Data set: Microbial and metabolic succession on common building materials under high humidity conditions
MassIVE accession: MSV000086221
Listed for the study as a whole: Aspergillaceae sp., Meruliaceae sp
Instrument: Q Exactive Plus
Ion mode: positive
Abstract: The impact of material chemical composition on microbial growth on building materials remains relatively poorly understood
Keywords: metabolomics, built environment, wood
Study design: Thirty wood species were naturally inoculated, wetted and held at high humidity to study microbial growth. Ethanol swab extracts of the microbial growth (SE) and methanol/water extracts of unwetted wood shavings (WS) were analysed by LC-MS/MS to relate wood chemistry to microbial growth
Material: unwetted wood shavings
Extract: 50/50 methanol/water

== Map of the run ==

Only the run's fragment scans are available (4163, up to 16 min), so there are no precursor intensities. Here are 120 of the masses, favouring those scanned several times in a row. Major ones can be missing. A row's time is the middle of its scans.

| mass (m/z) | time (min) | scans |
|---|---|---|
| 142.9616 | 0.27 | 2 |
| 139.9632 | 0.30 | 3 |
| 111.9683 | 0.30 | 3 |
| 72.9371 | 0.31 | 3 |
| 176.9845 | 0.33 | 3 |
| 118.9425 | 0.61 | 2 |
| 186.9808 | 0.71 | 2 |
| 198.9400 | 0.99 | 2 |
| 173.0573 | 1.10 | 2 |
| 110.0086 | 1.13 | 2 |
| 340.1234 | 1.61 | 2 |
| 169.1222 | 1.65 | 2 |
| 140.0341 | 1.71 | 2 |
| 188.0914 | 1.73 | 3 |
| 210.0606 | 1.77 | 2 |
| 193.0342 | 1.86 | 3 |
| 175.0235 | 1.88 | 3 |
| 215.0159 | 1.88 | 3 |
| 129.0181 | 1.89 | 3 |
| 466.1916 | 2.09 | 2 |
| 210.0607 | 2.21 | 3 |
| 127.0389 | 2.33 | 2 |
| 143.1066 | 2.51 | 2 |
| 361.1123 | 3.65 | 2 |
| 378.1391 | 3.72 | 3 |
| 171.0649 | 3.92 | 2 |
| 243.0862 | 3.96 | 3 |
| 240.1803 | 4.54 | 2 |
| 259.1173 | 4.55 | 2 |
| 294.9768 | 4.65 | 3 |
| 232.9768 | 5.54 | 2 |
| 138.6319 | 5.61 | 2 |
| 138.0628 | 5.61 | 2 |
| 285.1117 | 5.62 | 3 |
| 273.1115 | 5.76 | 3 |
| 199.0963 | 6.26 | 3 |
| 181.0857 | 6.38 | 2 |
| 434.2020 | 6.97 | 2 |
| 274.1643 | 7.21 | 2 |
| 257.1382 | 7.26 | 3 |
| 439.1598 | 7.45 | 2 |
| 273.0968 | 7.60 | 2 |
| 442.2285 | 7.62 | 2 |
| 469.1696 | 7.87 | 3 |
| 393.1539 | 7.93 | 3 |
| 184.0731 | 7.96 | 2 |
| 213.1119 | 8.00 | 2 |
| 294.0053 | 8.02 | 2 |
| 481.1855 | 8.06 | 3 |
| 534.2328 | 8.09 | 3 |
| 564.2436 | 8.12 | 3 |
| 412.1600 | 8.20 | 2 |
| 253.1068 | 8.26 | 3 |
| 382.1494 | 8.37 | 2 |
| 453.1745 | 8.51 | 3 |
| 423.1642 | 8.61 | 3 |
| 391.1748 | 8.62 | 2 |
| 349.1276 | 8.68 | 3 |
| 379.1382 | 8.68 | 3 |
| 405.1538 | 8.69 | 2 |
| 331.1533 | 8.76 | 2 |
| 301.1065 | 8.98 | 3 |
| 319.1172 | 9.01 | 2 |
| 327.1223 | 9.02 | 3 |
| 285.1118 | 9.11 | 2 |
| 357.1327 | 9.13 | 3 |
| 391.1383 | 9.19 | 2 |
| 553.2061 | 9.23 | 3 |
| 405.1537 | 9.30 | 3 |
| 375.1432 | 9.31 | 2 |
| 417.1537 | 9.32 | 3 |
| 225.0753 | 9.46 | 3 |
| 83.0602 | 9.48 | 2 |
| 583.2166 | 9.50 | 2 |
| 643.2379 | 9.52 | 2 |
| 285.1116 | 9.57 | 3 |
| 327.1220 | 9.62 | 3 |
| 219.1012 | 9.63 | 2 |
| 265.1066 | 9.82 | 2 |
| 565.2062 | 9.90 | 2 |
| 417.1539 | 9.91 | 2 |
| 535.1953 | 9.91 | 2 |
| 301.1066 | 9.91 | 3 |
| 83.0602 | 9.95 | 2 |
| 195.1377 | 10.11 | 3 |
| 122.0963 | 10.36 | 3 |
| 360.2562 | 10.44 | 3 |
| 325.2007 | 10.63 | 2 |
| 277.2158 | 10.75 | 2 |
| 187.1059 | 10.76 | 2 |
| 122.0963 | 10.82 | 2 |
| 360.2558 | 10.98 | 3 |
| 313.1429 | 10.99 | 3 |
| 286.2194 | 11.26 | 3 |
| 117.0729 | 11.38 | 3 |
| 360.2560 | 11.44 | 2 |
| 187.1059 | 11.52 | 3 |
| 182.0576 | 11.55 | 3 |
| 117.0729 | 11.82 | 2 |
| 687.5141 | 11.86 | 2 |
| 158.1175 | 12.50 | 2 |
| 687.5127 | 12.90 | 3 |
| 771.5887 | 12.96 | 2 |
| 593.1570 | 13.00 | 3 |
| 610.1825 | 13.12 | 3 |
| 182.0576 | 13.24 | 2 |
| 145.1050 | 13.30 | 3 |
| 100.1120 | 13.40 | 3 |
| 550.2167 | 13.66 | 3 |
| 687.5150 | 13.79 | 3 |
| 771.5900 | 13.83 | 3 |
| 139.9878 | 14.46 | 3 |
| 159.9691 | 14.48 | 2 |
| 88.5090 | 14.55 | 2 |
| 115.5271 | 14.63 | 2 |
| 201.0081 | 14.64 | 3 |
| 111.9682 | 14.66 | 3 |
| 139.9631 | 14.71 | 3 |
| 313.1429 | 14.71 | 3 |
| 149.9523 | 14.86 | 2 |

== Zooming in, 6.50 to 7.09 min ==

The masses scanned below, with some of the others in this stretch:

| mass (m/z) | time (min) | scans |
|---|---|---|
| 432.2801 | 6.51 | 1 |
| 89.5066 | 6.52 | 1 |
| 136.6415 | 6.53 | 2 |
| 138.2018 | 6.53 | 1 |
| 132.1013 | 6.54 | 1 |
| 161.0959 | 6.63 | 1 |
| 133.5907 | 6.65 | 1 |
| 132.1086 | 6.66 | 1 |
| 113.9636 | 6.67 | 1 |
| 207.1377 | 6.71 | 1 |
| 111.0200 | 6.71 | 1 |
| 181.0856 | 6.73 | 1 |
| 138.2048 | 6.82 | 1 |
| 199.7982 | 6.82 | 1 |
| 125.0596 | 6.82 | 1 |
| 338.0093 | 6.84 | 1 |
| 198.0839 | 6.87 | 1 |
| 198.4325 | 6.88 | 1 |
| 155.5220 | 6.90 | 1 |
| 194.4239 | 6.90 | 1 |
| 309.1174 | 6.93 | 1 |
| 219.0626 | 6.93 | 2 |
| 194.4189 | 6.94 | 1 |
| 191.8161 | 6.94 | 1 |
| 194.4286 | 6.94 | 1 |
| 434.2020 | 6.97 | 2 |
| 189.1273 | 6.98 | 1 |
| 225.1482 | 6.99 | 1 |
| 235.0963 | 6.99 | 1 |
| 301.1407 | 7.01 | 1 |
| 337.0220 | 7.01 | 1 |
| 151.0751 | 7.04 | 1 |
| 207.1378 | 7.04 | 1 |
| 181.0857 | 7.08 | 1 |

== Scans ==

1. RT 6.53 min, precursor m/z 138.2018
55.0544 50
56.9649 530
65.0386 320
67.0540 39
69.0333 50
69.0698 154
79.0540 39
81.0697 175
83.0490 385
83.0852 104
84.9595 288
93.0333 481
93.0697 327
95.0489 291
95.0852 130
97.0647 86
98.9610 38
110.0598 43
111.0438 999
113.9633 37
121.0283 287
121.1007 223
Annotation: Unassigned.

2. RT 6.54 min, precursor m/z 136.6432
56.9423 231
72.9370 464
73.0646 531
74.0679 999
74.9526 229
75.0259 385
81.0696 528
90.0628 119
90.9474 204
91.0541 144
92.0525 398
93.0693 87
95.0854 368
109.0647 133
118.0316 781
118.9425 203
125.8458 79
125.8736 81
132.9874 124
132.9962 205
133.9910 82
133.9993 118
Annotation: Unknown.

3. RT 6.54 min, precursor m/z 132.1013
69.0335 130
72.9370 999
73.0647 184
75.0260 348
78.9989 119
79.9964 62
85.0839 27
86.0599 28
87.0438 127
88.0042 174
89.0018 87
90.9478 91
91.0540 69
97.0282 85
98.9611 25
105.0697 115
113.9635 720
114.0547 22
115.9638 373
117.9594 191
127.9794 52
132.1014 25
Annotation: Tentative composition C6H14NO2+. The call may need more than this one scan. Much of the strong signal is not assigned to this ion.

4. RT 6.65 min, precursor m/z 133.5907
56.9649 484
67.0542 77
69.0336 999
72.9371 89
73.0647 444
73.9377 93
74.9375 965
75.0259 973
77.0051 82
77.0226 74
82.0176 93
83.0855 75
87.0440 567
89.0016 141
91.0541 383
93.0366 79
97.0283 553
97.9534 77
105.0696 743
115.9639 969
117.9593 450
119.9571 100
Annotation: Not annotated.

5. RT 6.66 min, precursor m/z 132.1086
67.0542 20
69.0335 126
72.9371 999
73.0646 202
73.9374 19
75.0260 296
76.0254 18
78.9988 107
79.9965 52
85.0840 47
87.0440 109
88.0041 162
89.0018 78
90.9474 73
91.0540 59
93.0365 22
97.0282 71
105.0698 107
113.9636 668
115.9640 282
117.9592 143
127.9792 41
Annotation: Not annotated.

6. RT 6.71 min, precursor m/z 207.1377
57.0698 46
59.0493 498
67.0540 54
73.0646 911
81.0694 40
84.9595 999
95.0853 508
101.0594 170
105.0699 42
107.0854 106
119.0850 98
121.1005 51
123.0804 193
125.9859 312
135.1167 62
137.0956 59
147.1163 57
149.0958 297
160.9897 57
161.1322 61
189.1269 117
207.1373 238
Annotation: C13H19O2+; most likely C13H18O2 as [M+H]+. No structure assigned. (p = 0.72).
Assigned peaks: m/z 207.1373 C13H19O2+ (precursor); m/z 189.1269 C13H17O+ (H2O lost); m/z 161.1322 C12H17+ (CH2O2 lost); m/z 149.0958 C10H13O+ (C3H6O lost); m/z 147.1163 C11H15+ (C2H4O2 lost); m/z 137.0956 C9H13O+ (C4H6O lost); m/z 135.1167 C10H15+ (C3H4O2 lost); m/z 123.0804 C8H11O+ (C5H8O lost); m/z 121.1005 C9H13+ (C4H6O2 lost); m/z 119.0850 C9H11+ (C4H8O2 lost); m/z 107.0854 C8H11+; m/z 105.0699 C8H9+; m/z 101.0594 C5H9O2+; m/z 95.0853 C7H11+; m/z 73.0646 C4H9O+; m/z 67.0540 C5H7+; m/z 59.0493 C3H7O+; m/z 57.0698 C4H9+

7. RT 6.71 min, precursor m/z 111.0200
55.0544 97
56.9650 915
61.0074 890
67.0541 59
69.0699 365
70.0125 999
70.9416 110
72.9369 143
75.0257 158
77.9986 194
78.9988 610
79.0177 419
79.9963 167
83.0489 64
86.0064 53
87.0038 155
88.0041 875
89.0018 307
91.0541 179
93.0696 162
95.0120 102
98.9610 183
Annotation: Unknown.

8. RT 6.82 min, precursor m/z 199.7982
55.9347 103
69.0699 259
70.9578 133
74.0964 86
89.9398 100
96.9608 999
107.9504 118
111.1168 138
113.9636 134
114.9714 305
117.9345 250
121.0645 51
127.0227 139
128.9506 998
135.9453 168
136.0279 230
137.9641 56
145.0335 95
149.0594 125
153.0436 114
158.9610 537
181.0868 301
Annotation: Unassigned.

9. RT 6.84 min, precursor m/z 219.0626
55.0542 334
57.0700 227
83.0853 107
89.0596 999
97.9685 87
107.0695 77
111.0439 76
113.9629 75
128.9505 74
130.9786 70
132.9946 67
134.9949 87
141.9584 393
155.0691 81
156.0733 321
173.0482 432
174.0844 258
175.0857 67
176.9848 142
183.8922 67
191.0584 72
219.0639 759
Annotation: [M+Na]+ of C10H12O4; best candidate, uncertain: beta-Hydroxypropiovanillone, COc1cc(C(=O)CCO)ccc1O. This ion alone may not settle the call. (p = 0.59).
Assigned peaks: m/z 219.0639 C10H12NaO4+ (precursor); m/z 155.0691 C8H11O3+ (C2HNaO lost); m/z 111.0439 C6H7O2+; m/z 89.0596 C4H9O2+; m/z 83.0853 C6H11+; m/z 57.0700 C4H9+; m/z 55.0542 C4H7+

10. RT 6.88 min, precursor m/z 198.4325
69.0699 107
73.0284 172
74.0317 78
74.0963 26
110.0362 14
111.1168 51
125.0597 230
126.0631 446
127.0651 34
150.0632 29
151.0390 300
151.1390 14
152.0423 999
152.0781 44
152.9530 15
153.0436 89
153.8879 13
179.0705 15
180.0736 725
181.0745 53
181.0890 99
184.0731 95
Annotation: No confident match or formula.

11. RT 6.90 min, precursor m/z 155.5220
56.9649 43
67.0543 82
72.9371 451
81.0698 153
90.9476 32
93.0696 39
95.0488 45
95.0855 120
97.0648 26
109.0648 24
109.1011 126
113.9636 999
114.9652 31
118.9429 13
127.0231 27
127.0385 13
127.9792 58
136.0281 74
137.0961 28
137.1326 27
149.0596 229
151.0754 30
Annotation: Not annotated.

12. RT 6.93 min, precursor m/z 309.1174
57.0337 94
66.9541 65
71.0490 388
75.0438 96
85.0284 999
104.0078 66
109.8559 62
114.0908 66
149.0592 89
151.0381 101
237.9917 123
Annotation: Ion formula C12H21O9+; adduct and structure open. (p = 0.98).
Assigned peaks: m/z 151.0381 C8H7O3+; m/z 149.0592 C9H9O2+; m/z 85.0284 C4H5O2+; m/z 75.0438 C3H7O2+; m/z 71.0490 C4H7O+; m/z 57.0337 C3H5O+

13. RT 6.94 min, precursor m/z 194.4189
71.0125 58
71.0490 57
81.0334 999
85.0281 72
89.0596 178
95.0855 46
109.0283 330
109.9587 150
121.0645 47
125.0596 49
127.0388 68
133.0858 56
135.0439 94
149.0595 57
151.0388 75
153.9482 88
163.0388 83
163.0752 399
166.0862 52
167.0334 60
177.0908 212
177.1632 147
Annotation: No annotation.

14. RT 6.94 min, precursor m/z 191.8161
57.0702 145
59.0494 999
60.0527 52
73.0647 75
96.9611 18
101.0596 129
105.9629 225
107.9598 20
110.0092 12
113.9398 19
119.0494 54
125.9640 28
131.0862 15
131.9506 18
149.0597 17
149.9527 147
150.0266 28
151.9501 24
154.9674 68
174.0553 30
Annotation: Unknown.

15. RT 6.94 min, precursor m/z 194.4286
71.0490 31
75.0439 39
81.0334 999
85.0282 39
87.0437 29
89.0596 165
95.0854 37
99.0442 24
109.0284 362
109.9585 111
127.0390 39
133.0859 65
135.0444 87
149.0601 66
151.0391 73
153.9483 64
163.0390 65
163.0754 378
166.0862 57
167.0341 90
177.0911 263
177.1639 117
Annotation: No confident match or formula.

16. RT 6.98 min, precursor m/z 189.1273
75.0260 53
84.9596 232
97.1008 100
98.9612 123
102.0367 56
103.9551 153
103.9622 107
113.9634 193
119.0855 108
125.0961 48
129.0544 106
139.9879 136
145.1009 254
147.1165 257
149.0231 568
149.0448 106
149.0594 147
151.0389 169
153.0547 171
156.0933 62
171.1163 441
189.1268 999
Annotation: Tentative composition C13H17O+. Much of the strong signal is not assigned to this ion.

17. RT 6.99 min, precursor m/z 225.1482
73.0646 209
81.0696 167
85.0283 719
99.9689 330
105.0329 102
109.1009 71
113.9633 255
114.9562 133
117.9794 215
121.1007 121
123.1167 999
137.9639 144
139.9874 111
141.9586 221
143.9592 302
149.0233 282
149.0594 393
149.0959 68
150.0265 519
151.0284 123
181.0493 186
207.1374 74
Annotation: Ion formula C13H21O3+; adduct and structure open. Much of the strong signal is not assigned to this ion.

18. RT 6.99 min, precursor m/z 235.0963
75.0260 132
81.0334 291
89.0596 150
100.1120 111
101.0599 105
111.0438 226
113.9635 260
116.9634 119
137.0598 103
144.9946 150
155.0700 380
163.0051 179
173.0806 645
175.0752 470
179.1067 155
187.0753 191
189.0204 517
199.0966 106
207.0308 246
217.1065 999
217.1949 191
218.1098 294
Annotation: C13H15O4+; most likely C13H14O4 as [M+H]+. No structure assigned.

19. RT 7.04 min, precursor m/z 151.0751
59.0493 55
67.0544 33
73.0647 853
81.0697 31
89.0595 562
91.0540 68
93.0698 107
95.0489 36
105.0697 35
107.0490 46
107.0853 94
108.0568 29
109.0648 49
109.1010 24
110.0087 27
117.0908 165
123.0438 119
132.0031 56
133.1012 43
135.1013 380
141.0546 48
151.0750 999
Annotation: Ion formula C9H11O2+; adduct and structure open.

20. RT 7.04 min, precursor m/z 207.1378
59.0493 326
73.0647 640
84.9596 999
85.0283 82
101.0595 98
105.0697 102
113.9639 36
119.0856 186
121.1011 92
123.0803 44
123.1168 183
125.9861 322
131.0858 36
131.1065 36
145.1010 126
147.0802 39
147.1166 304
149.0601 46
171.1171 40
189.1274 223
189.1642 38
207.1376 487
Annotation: C13H19O2+; most likely C13H18O2 as [M+H]+. No structure assigned. (p = 0.84).
Assigned peaks: m/z 207.1376 C13H19O2+ (precursor); m/z 189.1274 C13H17O+ (H2O lost); m/z 171.1171 C13H15+ (2 H2O lost); m/z 149.0601 C9H9O2+ (C4H10 lost); m/z 147.1166 C11H15+ (C2H4O2 lost); m/z 145.1010 C11H13+ (C2H6O2 lost); m/z 123.1168 C9H15+ (C4H4O2 lost); m/z 123.0803 C8H11O+ (C5H8O lost); m/z 121.1011 C9H13+ (C4H6O2 lost); m/z 119.0856 C9H11+ (C4H8O2 lost); m/z 105.0697 C8H9+; m/z 101.0595 C5H9O2+; m/z 85.0283 C4H5O2+; m/z 73.0647 C4H9O+; m/z 59.0493 C3H7O+

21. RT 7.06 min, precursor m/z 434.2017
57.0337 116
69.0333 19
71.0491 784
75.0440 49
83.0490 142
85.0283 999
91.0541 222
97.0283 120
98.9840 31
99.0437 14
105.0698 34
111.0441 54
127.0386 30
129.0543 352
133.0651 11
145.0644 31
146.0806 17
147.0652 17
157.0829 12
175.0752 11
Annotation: C19H32NO10+; most likely C19H28O10 as [M+NH4]+. No structure assigned. (p = 0.98).
Structure candidates for C19H28O10 [M+NH4]+, most likely first: 0.15 hydrangeifolin I, CC1OC(OCC2OC(OCc3ccccc3)C(O)C(O)C2O)C(O)C(O)C1O; 0.12 CC1OC(OC2C(OCc3ccccc3)OC(CO)C(O)C2O)C(O)C(O)C1O; 0.73 none of these
Assigned peaks: m/z 129.0543 C6H9O3+; m/z 111.0441 C6H7O2+; m/z 97.0283 C5H5O2+; m/z 91.0541 C7H7+; m/z 85.0283 C4H5O2+; m/z 83.0490 C5H7O+; m/z 75.0440 C3H7O2+; m/z 71.0491 C4H7O+; m/z 57.0337 C3H5O+

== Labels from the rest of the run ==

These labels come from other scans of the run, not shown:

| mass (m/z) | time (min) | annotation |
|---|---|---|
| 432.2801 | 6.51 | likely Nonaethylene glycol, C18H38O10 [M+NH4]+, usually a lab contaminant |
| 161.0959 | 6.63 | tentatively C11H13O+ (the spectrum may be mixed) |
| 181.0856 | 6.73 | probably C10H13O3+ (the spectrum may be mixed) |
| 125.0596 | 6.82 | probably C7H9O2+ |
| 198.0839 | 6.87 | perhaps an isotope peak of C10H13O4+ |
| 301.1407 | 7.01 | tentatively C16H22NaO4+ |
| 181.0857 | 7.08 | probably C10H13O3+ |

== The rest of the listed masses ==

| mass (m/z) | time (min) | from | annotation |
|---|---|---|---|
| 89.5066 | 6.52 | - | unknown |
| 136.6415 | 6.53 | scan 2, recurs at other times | unknown (perhaps background, or a peak's tail) |
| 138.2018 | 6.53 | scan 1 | unknown |
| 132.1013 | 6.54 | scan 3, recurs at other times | tentatively C6H14NO2+ (the spectrum may be mixed) (perhaps background, or a peak's tail) |
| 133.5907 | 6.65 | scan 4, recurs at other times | unknown (perhaps background, or a peak's tail) |
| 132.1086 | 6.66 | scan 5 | unknown |
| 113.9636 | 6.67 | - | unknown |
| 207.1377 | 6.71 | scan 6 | probably C13H18O2 [M+H]+ |
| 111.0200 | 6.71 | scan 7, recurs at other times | unknown (perhaps background, or a peak's tail) |
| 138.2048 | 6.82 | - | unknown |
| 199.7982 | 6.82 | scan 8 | unknown |
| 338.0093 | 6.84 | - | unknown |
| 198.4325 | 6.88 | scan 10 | unknown |
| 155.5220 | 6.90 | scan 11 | unknown |
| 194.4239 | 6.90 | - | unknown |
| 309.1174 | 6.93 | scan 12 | C12H21O9+ |
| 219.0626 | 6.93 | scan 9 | tentatively beta-Hydroxypropiovanillone, C10H12O4 [M+Na]+ |
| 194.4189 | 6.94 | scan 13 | unknown |
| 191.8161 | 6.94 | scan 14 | unknown |
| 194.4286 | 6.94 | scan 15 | unknown |
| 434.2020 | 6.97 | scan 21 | probably C19H28O10 [M+NH4]+ |
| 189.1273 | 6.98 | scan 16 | tentatively C13H17O+ (the spectrum may be mixed) |
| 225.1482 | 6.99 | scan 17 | probably C13H21O3+ (the spectrum may be mixed) |
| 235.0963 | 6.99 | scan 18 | probably C13H14O4 [M+H]+ |
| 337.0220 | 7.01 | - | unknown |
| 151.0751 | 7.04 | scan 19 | probably C9H11O2+ |
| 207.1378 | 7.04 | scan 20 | probably C13H18O2 [M+H]+ |